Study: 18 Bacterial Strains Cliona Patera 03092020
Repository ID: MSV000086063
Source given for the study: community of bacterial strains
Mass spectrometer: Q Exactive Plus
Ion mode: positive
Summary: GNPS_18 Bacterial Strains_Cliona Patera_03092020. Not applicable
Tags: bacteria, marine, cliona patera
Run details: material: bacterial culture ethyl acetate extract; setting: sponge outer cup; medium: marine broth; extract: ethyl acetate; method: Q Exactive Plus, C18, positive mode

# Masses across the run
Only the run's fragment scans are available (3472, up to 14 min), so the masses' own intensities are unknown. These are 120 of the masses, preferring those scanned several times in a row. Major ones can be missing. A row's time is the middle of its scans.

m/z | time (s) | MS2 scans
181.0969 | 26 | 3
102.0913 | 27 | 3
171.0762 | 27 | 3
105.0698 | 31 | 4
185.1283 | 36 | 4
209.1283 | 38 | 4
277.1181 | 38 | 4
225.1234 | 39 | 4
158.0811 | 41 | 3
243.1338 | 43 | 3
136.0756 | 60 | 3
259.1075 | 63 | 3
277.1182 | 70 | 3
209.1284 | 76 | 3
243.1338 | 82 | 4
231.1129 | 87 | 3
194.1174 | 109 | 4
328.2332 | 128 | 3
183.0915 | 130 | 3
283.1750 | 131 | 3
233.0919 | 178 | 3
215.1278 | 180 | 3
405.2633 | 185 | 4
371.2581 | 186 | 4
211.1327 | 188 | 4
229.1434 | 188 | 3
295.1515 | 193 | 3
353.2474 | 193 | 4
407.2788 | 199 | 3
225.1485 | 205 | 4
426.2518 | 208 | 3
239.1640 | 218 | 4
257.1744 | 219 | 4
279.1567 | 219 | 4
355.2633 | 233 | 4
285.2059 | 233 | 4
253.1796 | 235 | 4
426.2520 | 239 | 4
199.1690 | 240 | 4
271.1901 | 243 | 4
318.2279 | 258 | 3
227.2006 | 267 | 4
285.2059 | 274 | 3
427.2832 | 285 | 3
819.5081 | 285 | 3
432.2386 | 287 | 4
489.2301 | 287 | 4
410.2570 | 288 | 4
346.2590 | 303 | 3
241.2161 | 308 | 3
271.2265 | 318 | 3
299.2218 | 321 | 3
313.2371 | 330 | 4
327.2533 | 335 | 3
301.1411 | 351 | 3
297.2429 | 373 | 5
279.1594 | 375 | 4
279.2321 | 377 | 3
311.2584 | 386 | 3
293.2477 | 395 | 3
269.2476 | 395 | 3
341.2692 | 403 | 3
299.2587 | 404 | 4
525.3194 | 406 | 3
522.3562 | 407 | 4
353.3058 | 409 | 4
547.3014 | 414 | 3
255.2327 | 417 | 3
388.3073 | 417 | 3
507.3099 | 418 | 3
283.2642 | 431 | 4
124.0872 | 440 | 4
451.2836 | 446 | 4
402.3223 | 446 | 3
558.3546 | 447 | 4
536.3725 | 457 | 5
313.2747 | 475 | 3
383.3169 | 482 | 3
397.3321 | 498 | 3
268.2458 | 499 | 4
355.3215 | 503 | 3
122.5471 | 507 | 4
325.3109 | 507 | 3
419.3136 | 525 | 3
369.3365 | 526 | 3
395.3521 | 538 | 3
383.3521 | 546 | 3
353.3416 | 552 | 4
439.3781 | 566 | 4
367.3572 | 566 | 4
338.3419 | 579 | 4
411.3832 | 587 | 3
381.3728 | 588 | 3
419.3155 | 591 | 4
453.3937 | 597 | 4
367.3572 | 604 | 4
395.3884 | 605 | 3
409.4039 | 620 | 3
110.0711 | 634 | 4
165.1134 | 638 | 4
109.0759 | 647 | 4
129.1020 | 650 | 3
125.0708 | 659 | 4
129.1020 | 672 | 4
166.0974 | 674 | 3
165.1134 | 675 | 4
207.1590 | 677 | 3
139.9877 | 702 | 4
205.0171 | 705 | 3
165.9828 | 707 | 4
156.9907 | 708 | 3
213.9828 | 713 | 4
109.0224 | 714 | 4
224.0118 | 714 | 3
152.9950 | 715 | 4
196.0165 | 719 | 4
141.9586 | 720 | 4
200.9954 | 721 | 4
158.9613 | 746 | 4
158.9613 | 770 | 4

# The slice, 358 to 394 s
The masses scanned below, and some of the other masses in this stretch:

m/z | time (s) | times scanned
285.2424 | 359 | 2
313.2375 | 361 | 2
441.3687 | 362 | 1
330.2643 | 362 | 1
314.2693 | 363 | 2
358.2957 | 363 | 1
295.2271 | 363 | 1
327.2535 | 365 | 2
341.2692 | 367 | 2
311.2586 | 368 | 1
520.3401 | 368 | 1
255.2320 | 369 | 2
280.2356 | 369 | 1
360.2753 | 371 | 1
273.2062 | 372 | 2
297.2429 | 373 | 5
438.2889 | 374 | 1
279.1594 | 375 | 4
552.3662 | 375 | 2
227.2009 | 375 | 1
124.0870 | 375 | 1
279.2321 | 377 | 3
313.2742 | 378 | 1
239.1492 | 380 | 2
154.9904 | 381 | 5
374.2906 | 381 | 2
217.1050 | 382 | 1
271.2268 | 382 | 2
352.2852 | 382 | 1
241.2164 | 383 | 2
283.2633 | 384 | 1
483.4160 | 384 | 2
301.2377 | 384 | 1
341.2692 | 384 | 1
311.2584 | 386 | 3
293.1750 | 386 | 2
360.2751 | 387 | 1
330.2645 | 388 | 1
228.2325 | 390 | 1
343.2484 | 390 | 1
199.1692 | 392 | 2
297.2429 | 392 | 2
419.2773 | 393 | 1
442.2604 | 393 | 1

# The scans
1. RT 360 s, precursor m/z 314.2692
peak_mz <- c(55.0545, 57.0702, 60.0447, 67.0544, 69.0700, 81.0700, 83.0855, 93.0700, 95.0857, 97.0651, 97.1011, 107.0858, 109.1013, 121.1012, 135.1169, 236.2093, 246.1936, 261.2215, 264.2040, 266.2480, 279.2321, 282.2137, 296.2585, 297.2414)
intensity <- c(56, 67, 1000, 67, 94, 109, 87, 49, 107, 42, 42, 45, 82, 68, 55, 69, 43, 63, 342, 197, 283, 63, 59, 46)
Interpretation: The ion is C18H36NO3+.
Assigned peaks:
  m/z 55.0545 C4H7+
  m/z 57.0702 C4H9+
  m/z 60.0447 C2H6NO+
  m/z 67.0544 C5H7+
  m/z 69.0700 C5H9+
  m/z 81.0700 C6H9+
  m/z 83.0855 C6H11+
  m/z 93.0700 C7H9+
  m/z 95.0857 C7H11+
  m/z 97.0651 C6H9O+
  m/z 97.1011 C7H13+
  m/z 107.0858 C8H11+
  m/z 109.1013 C8H13+
  m/z 135.1169 C10H15+
  m/z 261.2215 C18H29O+ (2 H2O + NH3 lost)
  m/z 266.2480 C17H32NO+ (CH4O2 lost)
  m/z 279.2321 C18H31O2+ (H2O + NH3 lost)
  m/z 296.2585 C18H34NO2+ (H2O lost)
  m/z 297.2414 C18H33O3+ (NH3 lost)

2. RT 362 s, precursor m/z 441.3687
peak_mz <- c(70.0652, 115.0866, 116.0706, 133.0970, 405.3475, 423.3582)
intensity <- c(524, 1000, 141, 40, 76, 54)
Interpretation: Level 3: related to FA 17:1 amide of ornithine, with +C3H6O (+58.0419 Da). Ion C25H49N2O4+, neutral C25H48N2O4.
Assigned peaks:
  m/z 70.0652 C4H8N+
  m/z 115.0866 C5H11N2O+
  m/z 116.0706 C5H10NO2+
  m/z 133.0970 C5H13N2O2+
  m/z 405.3475 C25H45N2O2+ (2 H2O lost)
  m/z 423.3582 C25H47N2O3+ (H2O lost)

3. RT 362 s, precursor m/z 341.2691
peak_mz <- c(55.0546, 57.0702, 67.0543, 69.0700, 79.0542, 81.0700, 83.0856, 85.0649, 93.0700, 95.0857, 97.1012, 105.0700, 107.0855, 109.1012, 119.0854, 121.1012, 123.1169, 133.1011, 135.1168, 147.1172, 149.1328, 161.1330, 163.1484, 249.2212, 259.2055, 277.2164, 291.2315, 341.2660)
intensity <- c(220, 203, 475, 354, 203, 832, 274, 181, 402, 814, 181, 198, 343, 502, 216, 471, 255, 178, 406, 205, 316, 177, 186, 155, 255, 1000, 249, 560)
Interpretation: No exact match. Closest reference: FA 18:1;O2 ([M+H-H2O]+ 297.2424), shifted by +44.0262 (+C2H4O). Ion formula C20H37O4+. The formula is firmer than the structure.
Assigned peaks:
  m/z 55.0546 C4H7+
  m/z 57.0702 C4H9+
  m/z 67.0543 C5H7+
  m/z 69.0700 C5H9+
  m/z 79.0542 C6H7+
  m/z 81.0700 C6H9+
  m/z 83.0856 C6H11+
  m/z 85.0649 C5H9O+
  m/z 93.0700 C7H9+
  m/z 95.0857 C7H11+
  m/z 97.1012 C7H13+
  m/z 105.0700 C8H9+
  m/z 107.0855 C8H11+
  m/z 109.1012 C8H13+
  m/z 119.0854 C9H11+
  m/z 123.1169 C9H15+
  m/z 133.1011 C10H13+
  m/z 135.1168 C10H15+
  m/z 147.1172 C11H15+
  m/z 149.1328 C11H17+ (C9H20O4 lost)
  m/z 161.1330 C12H17+
  m/z 163.1484 C12H19+ (C8H18O4 lost)
  m/z 341.2660 precursor

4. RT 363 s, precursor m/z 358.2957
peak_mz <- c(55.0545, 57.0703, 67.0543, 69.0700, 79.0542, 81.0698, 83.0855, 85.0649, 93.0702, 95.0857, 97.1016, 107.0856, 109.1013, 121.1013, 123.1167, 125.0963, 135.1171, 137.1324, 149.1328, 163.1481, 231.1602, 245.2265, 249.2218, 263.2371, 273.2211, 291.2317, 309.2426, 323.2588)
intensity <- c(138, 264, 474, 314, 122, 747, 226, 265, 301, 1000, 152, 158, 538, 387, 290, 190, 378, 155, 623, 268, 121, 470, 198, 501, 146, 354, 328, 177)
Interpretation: The ion is C20H40NO4+.
Assigned peaks:
  m/z 55.0545 C4H7+
  m/z 57.0703 C4H9+
  m/z 67.0543 C5H7+
  m/z 69.0700 C5H9+
  m/z 79.0542 C6H7+
  m/z 81.0698 C6H9+
  m/z 83.0855 C6H11+
  m/z 85.0649 C5H9O+
  m/z 93.0702 C7H9+
  m/z 95.0857 C7H11+
  m/z 97.1016 C7H13+
  m/z 107.0856 C8H11+
  m/z 109.1013 C8H13+
  m/z 123.1167 C9H15+
  m/z 125.0963 C8H13O+
  m/z 135.1171 C10H15+
  m/z 137.1324 C10H17+
  m/z 149.1328 C11H17+
  m/z 163.1481 C12H19+
  m/z 231.1602 C12H23O4+ (C8H17N lost)
  m/z 245.2265 C18H29+
  m/z 249.2218 C17H29O+
  m/z 263.2371 C18H31O+
  m/z 273.2211 C19H29O+
  m/z 291.2317 C19H31O2+
  m/z 309.2426 C19H33O3+
  m/z 323.2588 C20H35O3+ (H2O + NH3 lost)

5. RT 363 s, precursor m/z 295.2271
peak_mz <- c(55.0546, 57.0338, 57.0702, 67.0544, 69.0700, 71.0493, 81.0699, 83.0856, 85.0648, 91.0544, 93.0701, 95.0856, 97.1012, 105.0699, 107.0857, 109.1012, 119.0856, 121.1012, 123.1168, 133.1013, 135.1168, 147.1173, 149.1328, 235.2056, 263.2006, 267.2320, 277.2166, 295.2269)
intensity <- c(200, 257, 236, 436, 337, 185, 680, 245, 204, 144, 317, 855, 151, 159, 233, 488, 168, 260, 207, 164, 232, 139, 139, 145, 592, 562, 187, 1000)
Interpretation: The ion is C18H31O3+.
Assigned peaks:
  m/z 55.0546 C4H7+
  m/z 57.0338 C3H5O+
  m/z 57.0702 C4H9+
  m/z 67.0544 C5H7+
  m/z 69.0700 C5H9+
  m/z 71.0493 C4H7O+
  m/z 81.0699 C6H9+
  m/z 83.0856 C6H11+
  m/z 85.0648 C5H9O+
  m/z 91.0544 C7H7+
  m/z 93.0701 C7H9+
  m/z 95.0856 C7H11+
  m/z 97.1012 C7H13+ (C11H18O3 lost)
  m/z 105.0699 C8H9+ (C10H22O3 lost)
  m/z 107.0857 C8H11+ (C10H20O3 lost)
  m/z 109.1012 C8H13+ (C10H18O3 lost)
  m/z 119.0856 C9H11+ (C9H20O3 lost)
  m/z 123.1168 C9H15+ (C9H16O3 lost)
  m/z 133.1013 C10H13+ (C8H18O3 lost)
  m/z 135.1168 C10H15+ (C8H16O3 lost)
  m/z 147.1173 C11H15+ (C7H16O3 lost)
  m/z 149.1328 C11H17+ (C7H14O3 lost)
  m/z 235.2056 C16H27O+ (C2H4O2 lost)
  m/z 263.2006 C17H27O2+ (CH4O lost)
  m/z 267.2320 C17H31O2+ (CO lost)
  m/z 277.2166 C18H29O2+ (H2O lost)
  m/z 295.2269 precursor

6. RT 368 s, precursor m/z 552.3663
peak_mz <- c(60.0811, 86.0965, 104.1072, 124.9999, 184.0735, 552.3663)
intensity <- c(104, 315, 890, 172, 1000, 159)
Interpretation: Likely the lipid PC 19:0 (C27H54NO8P, [M+H]+).
Assigned peaks:
  m/z 60.0811 C3H10N+
  m/z 86.0965 C5H12N+
  m/z 104.1072 C5H14NO+
  m/z 124.9999 C2H6O4P+
  m/z 184.0735 C5H15NO4P+
  m/z 552.3663 precursor

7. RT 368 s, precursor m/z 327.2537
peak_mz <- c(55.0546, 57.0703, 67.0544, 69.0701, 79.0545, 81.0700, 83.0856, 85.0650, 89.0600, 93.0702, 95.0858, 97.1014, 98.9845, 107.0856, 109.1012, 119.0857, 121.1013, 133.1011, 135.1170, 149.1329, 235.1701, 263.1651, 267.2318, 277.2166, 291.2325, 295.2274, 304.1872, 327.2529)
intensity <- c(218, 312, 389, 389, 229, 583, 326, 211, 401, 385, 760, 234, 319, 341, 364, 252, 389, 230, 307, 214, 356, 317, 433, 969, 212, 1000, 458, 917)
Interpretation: The ion is C19H35O4+.
Assigned peaks:
  m/z 55.0546 C4H7+
  m/z 57.0703 C4H9+
  m/z 67.0544 C5H7+
  m/z 69.0701 C5H9+
  m/z 79.0545 C6H7+
  m/z 81.0700 C6H9+
  m/z 83.0856 C6H11+
  m/z 85.0650 C5H9O+
  m/z 93.0702 C7H9+
  m/z 95.0858 C7H11+
  m/z 97.1014 C7H13+
  m/z 107.0856 C8H11+
  m/z 109.1012 C8H13+
  m/z 119.0857 C9H11+
  m/z 133.1011 C10H13+
  m/z 135.1170 C10H15+ (C9H20O4 lost)
  m/z 149.1329 C11H17+ (C8H18O4 lost)
  m/z 267.2318 C17H31O2+ (C2H4O2 lost)
  m/z 277.2166 C18H29O2+
  m/z 291.2325 C19H31O2+ (2 H2O lost)
  m/z 295.2274 C18H31O3+ (CH4O lost)
  m/z 327.2529 precursor

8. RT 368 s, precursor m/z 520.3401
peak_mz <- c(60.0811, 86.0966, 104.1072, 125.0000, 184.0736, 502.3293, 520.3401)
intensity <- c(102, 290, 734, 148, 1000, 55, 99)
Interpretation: Lipid: LPC 18:2 (C26H50NO7P, [M+H]+).
Assigned peaks:
  m/z 60.0811 C3H10N+
  m/z 86.0966 C5H12N+
  m/z 104.1072 C5H14NO+
  m/z 125.0000 C2H6O4P+
  m/z 184.0736 C5H15NO4P+
  m/z 502.3293 C26H49NO6P+ (H2O lost)
  m/z 520.3401 precursor

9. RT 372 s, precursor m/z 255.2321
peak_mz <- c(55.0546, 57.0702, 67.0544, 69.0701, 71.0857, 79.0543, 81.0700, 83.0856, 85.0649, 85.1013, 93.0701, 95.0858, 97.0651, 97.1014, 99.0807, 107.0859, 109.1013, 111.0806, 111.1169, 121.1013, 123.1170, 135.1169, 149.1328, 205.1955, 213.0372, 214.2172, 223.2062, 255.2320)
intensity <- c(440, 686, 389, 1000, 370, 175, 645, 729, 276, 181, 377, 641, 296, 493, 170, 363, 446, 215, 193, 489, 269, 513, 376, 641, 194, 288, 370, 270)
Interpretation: The ion is C16H31O2+. Class: Fatty Acyls.
Assigned peaks:
  m/z 55.0546 C4H7+
  m/z 57.0702 C4H9+ (C12H22O2 lost)
  m/z 67.0544 C5H7+ (C11H24O2 lost)
  m/z 69.0701 C5H9+ (C11H22O2 lost)
  m/z 71.0857 C5H11+ (C11H20O2 lost)
  m/z 79.0543 C6H7+
  m/z 81.0700 C6H9+ (C10H22O2 lost)
  m/z 83.0856 C6H11+ (C10H20O2 lost)
  m/z 85.0649 C5H9O+ (C11H22O lost)
  m/z 85.1013 C6H13+ (C10H18O2 lost)
  m/z 93.0701 C7H9+
  m/z 95.0858 C7H11+ (C9H20O2 lost)
  m/z 97.0651 C6H9O+ (C10H22O lost)
  m/z 97.1014 C7H13+ (C9H18O2 lost)
  m/z 99.0807 C6H11O+ (C10H20O lost)
  m/z 107.0859 C8H11+
  m/z 109.1013 C8H13+ (C8H18O2 lost)
  m/z 111.0806 C7H11O+ (C9H20O lost)
  m/z 111.1169 C8H15+ (C8H16O2 lost)
  m/z 123.1170 C9H15+ (C7H16O2 lost)
  m/z 135.1169 C10H15+
  m/z 205.1955 C15H25+
  m/z 223.2062 C15H27O+ (CH4O lost)
  m/z 255.2320 precursor

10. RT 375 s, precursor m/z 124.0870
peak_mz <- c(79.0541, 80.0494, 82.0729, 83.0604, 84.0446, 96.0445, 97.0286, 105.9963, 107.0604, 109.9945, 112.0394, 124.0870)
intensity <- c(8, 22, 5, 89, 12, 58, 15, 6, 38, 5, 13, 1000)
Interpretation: The ion is C6H10N3+. Class: Diazines.
Assigned peaks:
  m/z 80.0494 C5H6N+ (CH4N2 lost)
  m/z 83.0604 C4H7N2+ (C2H3N lost)
  m/z 107.0604 C6H7N2+ (NH3 lost)
  m/z 124.0870 precursor

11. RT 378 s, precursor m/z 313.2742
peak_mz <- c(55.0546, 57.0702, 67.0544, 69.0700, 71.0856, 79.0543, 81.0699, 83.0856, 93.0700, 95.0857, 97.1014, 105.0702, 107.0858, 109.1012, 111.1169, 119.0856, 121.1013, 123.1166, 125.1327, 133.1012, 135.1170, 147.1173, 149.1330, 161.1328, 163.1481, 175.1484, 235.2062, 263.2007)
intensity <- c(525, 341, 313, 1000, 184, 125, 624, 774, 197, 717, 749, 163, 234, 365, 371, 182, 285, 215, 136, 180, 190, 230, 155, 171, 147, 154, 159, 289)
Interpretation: The ion is C19H37O3+. Class: Fatty Acyls.
Assigned peaks:
  m/z 55.0546 C4H7+
  m/z 57.0702 C4H9+
  m/z 67.0544 C5H7+
  m/z 69.0700 C5H9+
  m/z 71.0856 C5H11+
  m/z 79.0543 C6H7+
  m/z 81.0699 C6H9+
  m/z 83.0856 C6H11+
  m/z 93.0700 C7H9+
  m/z 95.0857 C7H11+
  m/z 97.1014 C7H13+
  m/z 105.0702 C8H9+
  m/z 107.0858 C8H11+
  m/z 109.1012 C8H13+
  m/z 111.1169 C8H15+
  m/z 119.0856 C9H11+
  m/z 123.1166 C9H15+ (C10H22O3 lost)
  m/z 125.1327 C9H17+ (C10H20O3 lost)
  m/z 133.1012 C10H13+
  m/z 135.1170 C10H15+
  m/z 147.1173 C11H15+
  m/z 149.1330 C11H17+
  m/z 161.1328 C12H17+
  m/z 163.1481 C12H19+
  m/z 235.2062 C16H27O+

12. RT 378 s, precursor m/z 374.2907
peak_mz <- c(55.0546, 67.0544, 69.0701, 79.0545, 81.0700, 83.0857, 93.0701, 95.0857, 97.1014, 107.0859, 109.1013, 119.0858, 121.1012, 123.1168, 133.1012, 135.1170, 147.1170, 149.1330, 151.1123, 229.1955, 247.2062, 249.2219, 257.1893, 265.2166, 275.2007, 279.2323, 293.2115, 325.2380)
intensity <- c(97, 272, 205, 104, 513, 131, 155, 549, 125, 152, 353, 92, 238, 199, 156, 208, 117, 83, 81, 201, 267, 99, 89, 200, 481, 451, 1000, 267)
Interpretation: Ion C20H40NO5+, likely [M+NH4]+ of C20H36O5; structure open.
Assigned peaks:
  m/z 55.0546 C4H7+
  m/z 67.0544 C5H7+
  m/z 69.0701 C5H9+
  m/z 79.0545 C6H7+
  m/z 81.0700 C6H9+
  m/z 83.0857 C6H11+
  m/z 93.0701 C7H9+
  m/z 95.0857 C7H11+
  m/z 97.1014 C7H13+
  m/z 107.0859 C8H11+
  m/z 109.1013 C8H13+
  m/z 119.0858 C9H11+
  m/z 123.1168 C9H15+
  m/z 133.1012 C10H13+
  m/z 135.1170 C10H15+
  m/z 147.1170 C11H15+
  m/z 149.1330 C11H17+
  m/z 151.1123 C10H15O+
  m/z 229.1955 C17H25+
  m/z 247.2062 C17H27O+
  m/z 249.2219 C17H29O+
  m/z 257.1893 C18H25O+
  m/z 265.2166 C17H29O2+
  m/z 275.2007 C18H27O2+
  m/z 279.2323 C18H31O2+
  m/z 293.2115 C18H29O3+
  m/z 325.2380 C19H33O4+

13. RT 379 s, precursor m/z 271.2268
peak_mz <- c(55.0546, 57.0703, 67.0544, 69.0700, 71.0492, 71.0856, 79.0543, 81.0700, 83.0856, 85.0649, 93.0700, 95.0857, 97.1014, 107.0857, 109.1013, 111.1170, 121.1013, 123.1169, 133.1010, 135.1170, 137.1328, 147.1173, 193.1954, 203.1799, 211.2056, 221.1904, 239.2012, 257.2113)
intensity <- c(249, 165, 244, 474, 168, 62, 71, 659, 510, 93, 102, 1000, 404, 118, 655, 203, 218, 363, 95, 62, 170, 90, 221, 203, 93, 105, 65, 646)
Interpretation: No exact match. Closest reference: MG 18:1 ([M+H-H2O]+ 339.2894), shifted by -68.0626 (-C5H8). Ion formula C16H31O3+. The scaffold is a hypothesis.
Assigned peaks:
  m/z 55.0546 C4H7+
  m/z 57.0703 C4H9+
  m/z 67.0544 C5H7+
  m/z 69.0700 C5H9+
  m/z 71.0492 C4H7O+
  m/z 71.0856 C5H11+
  m/z 79.0543 C6H7+
  m/z 81.0700 C6H9+ (C10H22O3 lost)
  m/z 83.0856 C6H11+ (C10H20O3 lost)
  m/z 85.0649 C5H9O+ (C11H22O2 lost)
  m/z 93.0700 C7H9+
  m/z 95.0857 C7H11+ (C9H20O3 lost)
  m/z 97.1014 C7H13+ (C9H18O3 lost)
  m/z 107.0857 C8H11+
  m/z 109.1013 C8H13+ (C8H18O3 lost)
  m/z 111.1170 C8H15+ (C8H16O3 lost)
  m/z 123.1169 C9H15+ (C7H16O3 lost)
  m/z 133.1010 C10H13+
  m/z 135.1170 C10H15+
  m/z 137.1328 C10H17+ (C6H14O3 lost)

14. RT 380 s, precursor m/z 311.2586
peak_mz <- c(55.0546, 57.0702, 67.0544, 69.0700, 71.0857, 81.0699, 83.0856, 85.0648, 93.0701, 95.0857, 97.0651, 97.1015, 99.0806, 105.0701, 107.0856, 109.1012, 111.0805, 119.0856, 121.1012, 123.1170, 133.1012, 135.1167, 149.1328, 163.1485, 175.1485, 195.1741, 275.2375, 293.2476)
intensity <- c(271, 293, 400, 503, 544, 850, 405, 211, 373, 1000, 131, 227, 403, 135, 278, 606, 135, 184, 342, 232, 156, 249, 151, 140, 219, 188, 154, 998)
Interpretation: The ion is C19H35O3+.
Assigned peaks:
  m/z 55.0546 C4H7+
  m/z 57.0702 C4H9+
  m/z 67.0544 C5H7+
  m/z 69.0700 C5H9+
  m/z 71.0857 C5H11+
  m/z 81.0699 C6H9+
  m/z 83.0856 C6H11+
  m/z 85.0648 C5H9O+
  m/z 93.0701 C7H9+
  m/z 95.0857 C7H11+
  m/z 97.0651 C6H9O+
  m/z 97.1015 C7H13+
  m/z 99.0806 C6H11O+
  m/z 105.0701 C8H9+
  m/z 107.0856 C8H11+
  m/z 109.1012 C8H13+
  m/z 111.0805 C7H11O+
  m/z 119.0856 C9H11+
  m/z 123.1170 C9H15+ (C10H20O3 lost)
  m/z 133.1012 C10H13+
  m/z 135.1167 C10H15+ (C9H20O3 lost)
  m/z 149.1328 C11H17+ (C8H18O3 lost)
  m/z 163.1485 C12H19+ (C7H16O3 lost)
  m/z 195.1741 C13H23O+ (C6H12O2 lost)
  m/z 275.2375 C19H31O+ (2 H2O lost)
  m/z 293.2476 C19H33O2+ (H2O lost)

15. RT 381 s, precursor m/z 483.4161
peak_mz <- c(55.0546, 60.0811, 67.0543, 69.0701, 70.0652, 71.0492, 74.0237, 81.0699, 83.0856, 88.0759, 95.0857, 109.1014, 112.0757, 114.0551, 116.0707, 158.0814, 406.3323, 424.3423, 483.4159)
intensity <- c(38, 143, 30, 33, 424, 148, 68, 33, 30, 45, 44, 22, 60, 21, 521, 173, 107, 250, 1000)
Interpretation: Mass differences fit C3H9N to 424.3423. Ranked ion formulas (unconfirmed): C28H55N2O4+ 0.79. Top candidate: [M+H]+ of C28H54N2O4. Under C28H55N2O4+: assigned product ions: 424.3423 C25H46NO4+, 406.3323 C25H44NO3+, 158.0814 C7H12NO3+, 116.0707 C5H10NO2+, 114.0551 C5H8NO2+, 112.0757 C6H10NO+, 109.1014 C8H13+, 95.0857 C7H11+, 88.0759 C4H10NO+, 83.0856 C6H11+, 81.0699 C6H9+, 74.0237 C2H4NO2+, 71.0492 C4H7O+, 70.0652 C4H8N+, 69.0701 C5H9+, 67.0543 C5H7+, 60.0811 C3H10N+, 55.0546 C4H7+. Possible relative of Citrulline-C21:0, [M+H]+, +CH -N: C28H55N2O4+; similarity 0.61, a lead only.

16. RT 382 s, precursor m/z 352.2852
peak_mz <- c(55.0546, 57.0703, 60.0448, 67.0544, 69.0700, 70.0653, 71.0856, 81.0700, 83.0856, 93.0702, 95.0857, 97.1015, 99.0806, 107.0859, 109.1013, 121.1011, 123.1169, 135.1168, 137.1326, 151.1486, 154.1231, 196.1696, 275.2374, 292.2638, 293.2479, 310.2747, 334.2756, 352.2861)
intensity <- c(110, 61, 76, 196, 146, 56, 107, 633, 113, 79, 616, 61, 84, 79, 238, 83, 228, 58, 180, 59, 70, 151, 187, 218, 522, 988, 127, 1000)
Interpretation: The ion is C21H38NO3+.
Assigned peaks:
  m/z 55.0546 C4H7+
  m/z 57.0703 C4H9+
  m/z 60.0448 C2H6NO+
  m/z 67.0544 C5H7+
  m/z 69.0700 C5H9+
  m/z 70.0653 C4H8N+
  m/z 71.0856 C5H11+
  m/z 81.0700 C6H9+
  m/z 83.0856 C6H11+
  m/z 93.0702 C7H9+
  m/z 95.0857 C7H11+
  m/z 97.1015 C7H13+
  m/z 99.0806 C6H11O+
  m/z 107.0859 C8H11+
  m/z 109.1013 C8H13+
  m/z 123.1169 C9H15+
  m/z 135.1168 C10H15+
  m/z 137.1326 C10H17+
  m/z 151.1486 C11H19+
  m/z 154.1231 C9H16NO+ (C12H22O2 lost)
  m/z 196.1696 C12H22NO+ (C9H16O2 lost)
  m/z 275.2374 C19H31O+ (C2H7NO2 lost)
  m/z 292.2638 C19H34NO+ (C2H4O2 lost)
  m/z 293.2479 C19H33O2+ (C2H5NO lost)
  m/z 310.2747 C19H36NO2+ (C2H2O lost)
  m/z 334.2756 C21H36NO2+ (H2O lost)
  m/z 352.2861 precursor

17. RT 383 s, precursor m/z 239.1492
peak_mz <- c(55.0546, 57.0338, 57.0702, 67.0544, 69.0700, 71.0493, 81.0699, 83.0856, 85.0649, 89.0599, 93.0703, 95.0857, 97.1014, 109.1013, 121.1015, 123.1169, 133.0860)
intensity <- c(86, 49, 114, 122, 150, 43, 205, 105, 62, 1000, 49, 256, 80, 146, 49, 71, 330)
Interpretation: The ion is C10H23O6+.
Assigned peaks:
  m/z 55.0546 C4H7+
  m/z 57.0338 C3H5O+
  m/z 57.0702 C4H9+ (C6H14O6 lost)
  m/z 67.0544 C5H7+
  m/z 69.0700 C5H9+
  m/z 71.0493 C4H7O+
  m/z 81.0699 C6H9+
  m/z 83.0856 C6H11+
  m/z 85.0649 C5H9O+
  m/z 89.0599 C4H9O2+ (C6H14O4 lost)
  m/z 93.0703 C7H9+
  m/z 95.0857 C7H11+
  m/z 97.1014 C7H13+
  m/z 109.1013 C8H13+
  m/z 123.1169 C9H15+
  m/z 133.0860 C6H13O3+ (C4H10O3 lost)

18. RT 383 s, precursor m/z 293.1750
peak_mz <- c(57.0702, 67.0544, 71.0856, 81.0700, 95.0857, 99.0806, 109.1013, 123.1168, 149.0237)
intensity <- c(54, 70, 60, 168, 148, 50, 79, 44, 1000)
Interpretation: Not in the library, but it fragments like Dibutyl phthalate (CCCCOC(=O)c1ccccc1C(=O)OCCCC) offset by +14.0157 = +CH2. Formula C17H24O4, [M+H]+. Treat the relationship as a lead only.
Assigned peaks:
  m/z 67.0544 C5H7+
  m/z 81.0700 C6H9+
  m/z 95.0857 C7H11+ (C10H14O4 lost)
  m/z 109.1013 C8H13+ (C9H12O4 lost)
  m/z 123.1168 C9H15+ (C8H10O4 lost)
  m/z 149.0237 C8H5O3+ (C9H20O lost)

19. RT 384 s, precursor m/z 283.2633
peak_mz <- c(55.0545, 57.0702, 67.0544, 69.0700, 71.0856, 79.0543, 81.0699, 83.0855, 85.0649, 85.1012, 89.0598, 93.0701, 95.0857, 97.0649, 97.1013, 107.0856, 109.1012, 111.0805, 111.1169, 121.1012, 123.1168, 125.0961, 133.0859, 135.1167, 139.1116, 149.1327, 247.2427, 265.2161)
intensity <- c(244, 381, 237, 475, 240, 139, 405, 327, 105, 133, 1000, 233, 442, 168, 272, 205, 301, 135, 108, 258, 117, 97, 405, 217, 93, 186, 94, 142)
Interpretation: Ion C18H35O2+, likely [M+H]+ of C18H34O2; structure open.
Assigned peaks:
  m/z 55.0545 C4H7+
  m/z 57.0702 C4H9+
  m/z 67.0544 C5H7+
  m/z 69.0700 C5H9+
  m/z 71.0856 C5H11+
  m/z 79.0543 C6H7+
  m/z 81.0699 C6H9+
  m/z 83.0855 C6H11+
  m/z 85.0649 C5H9O+ (C13H26O lost)
  m/z 85.1012 C6H13+ (C12H22O2 lost)
  m/z 93.0701 C7H9+
  m/z 95.0857 C7H11+ (C11H24O2 lost)
  m/z 97.0649 C6H9O+ (C12H26O lost)
  m/z 97.1013 C7H13+ (C11H22O2 lost)
  m/z 107.0856 C8H11+
  m/z 109.1012 C8H13+ (C10H22O2 lost)
  m/z 111.0805 C7H11O+ (C11H24O lost)
  m/z 111.1169 C8H15+ (C10H20O2 lost)
  m/z 123.1168 C9H15+ (C9H20O2 lost)
  m/z 125.0961 C8H13O+ (C10H22O lost)
  m/z 135.1167 C10H15+
  m/z 139.1116 C9H15O+ (C9H20O lost)
  m/z 149.1327 C11H17+
  m/z 247.2427 C18H31+ (2 H2O lost)

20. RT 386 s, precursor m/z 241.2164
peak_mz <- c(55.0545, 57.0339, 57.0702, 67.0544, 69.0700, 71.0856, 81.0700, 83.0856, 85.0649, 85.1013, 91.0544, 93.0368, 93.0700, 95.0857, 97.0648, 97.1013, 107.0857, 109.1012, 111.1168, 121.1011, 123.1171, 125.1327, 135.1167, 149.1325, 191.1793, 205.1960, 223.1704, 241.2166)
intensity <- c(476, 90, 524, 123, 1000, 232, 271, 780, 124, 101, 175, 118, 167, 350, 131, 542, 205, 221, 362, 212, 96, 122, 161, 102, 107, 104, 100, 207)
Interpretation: Level 3: related to FA 14:1, with +CH2 (+14.0157 Da). That gives C15H28O2 ([M+H]+). Suggests one more CH2 (methylated form or homolog). The formula is firmer than the structure.
Assigned peaks:
  m/z 55.0545 C4H7+ (C11H22O2 lost)
  m/z 57.0339 C3H5O+ (C12H24O lost)
  m/z 57.0702 C4H9+ (C11H20O2 lost)
  m/z 67.0544 C5H7+ (C10H22O2 lost)
  m/z 69.0700 C5H9+ (C10H20O2 lost)
  m/z 71.0856 C5H11+ (C10H18O2 lost)
  m/z 81.0700 C6H9+ (C9H20O2 lost)
  m/z 83.0856 C6H11+ (C9H18O2 lost)
  m/z 85.0649 C5H9O+ (C10H20O lost)
  m/z 85.1013 C6H13+ (C9H16O2 lost)
  m/z 93.0700 C7H9+
  m/z 95.0857 C7H11+ (C8H18O2 lost)
  m/z 97.0648 C6H9O+ (C9H20O lost)
  m/z 97.1013 C7H13+ (C8H16O2 lost)
  m/z 107.0857 C8H11+
  m/z 109.1012 C8H13+ (C7H16O2 lost)
  m/z 111.1168 C8H15+ (C7H14O2 lost)
  m/z 123.1171 C9H15+ (C6H14O2 lost)
  m/z 125.1327 C9H17+ (C6H12O2 lost)
  m/z 191.1793 C14H23+
  m/z 205.1960 C15H25+ (2 H2O lost)
  m/z 241.2166 precursor

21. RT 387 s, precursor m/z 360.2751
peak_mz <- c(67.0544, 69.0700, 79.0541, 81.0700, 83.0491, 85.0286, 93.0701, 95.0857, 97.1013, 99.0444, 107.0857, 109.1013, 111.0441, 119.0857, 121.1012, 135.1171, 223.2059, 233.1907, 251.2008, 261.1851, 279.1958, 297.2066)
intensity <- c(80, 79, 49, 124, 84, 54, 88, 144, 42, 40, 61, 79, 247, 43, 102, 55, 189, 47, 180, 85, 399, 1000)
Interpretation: Ion C19H38NO5+, likely [M+NH4]+ of C19H34O5; structure open.
Assigned peaks:
  m/z 67.0544 C5H7+
  m/z 69.0700 C5H9+
  m/z 79.0541 C6H7+
  m/z 81.0700 C6H9+
  m/z 83.0491 C5H7O+
  m/z 85.0286 C4H5O2+
  m/z 93.0701 C7H9+
  m/z 95.0857 C7H11+
  m/z 97.1013 C7H13+
  m/z 99.0444 C5H7O2+
  m/z 107.0857 C8H11+
  m/z 109.1013 C8H13+
  m/z 111.0441 C6H7O2+
  m/z 119.0857 C9H11+
  m/z 135.1171 C10H15+
  m/z 223.2059 C15H27O+ (C4H11NO4 lost)
  m/z 233.1907 C16H25O+
  m/z 251.2008 C16H27O2+
  m/z 261.1851 C17H25O2+
  m/z 279.1958 C17H27O3+
  m/z 297.2066 C17H29O4+

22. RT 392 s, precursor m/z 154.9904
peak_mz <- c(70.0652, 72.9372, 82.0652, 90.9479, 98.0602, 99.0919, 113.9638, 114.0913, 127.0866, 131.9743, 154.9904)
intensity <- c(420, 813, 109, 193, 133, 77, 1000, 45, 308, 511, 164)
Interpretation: Likely iron adduct ion: FeC4H7N2O+.

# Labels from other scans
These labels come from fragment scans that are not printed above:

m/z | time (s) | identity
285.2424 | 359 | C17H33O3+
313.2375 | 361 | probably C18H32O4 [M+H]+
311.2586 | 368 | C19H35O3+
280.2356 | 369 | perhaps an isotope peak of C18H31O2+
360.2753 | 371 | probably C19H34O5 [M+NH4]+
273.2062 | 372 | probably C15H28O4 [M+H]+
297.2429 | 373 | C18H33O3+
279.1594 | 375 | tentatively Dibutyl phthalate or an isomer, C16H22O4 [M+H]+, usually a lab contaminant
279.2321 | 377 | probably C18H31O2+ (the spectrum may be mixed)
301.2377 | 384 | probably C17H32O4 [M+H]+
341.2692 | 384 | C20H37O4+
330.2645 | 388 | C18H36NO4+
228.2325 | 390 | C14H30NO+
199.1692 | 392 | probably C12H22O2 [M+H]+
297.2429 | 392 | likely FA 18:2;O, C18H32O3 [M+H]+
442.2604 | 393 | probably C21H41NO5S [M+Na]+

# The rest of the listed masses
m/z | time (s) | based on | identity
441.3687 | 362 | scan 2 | C25H49N2O4+
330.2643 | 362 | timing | probably [M+NH4]+ of the molecule that gives 313.2375 (C18H32O4)
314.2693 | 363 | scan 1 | C18H36NO3+
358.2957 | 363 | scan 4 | C20H40NO4+
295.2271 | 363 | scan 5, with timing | probably [M+H-H2O]+ of the molecule that gives 313.2375 (C18H32O4)
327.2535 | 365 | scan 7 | C19H35O4+
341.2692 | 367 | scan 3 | C20H37O4+
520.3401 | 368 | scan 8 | LPC 18:2, C26H50NO7P [M+H]+
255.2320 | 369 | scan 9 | C16H31O2+
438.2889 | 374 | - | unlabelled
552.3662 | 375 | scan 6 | likely PC 19:0, C27H54NO8P [M+H]+
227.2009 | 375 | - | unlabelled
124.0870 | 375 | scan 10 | C6H10N3+
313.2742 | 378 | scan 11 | C19H37O3+
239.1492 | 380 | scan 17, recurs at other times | C10H23O6+ (perhaps background, or a peak's tail)
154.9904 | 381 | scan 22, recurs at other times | probably an iron adduct ion (perhaps background, or a peak's tail)
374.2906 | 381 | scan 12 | probably C20H36O5 [M+NH4]+
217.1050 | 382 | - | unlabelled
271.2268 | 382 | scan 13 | C16H31O3+
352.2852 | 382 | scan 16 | C21H38NO3+
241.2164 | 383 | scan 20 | probably C15H28O2 [M+H]+
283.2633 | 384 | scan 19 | probably C18H34O2 [M+H]+
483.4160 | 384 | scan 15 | unlabelled
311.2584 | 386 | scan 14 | C19H35O3+
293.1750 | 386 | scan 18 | probably C17H24O4 [M+H]+
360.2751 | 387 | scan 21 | probably C19H34O5 [M+NH4]+
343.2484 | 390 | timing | probably [M+H]+ of the molecule that gives 360.2751 (C19H34O5)
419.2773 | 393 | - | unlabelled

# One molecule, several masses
- At 361 s, 3 masses probably come from one molecule, C18H32O4: 313.2375 [M+H]+, 330.2643 [M+NH4]+ and 295.2271 [M+H-H2O]+.
- At 387 s, 2 masses probably come from one molecule, C19H34O5: 360.2751 [M+NH4]+ and 343.2484 [M+H]+.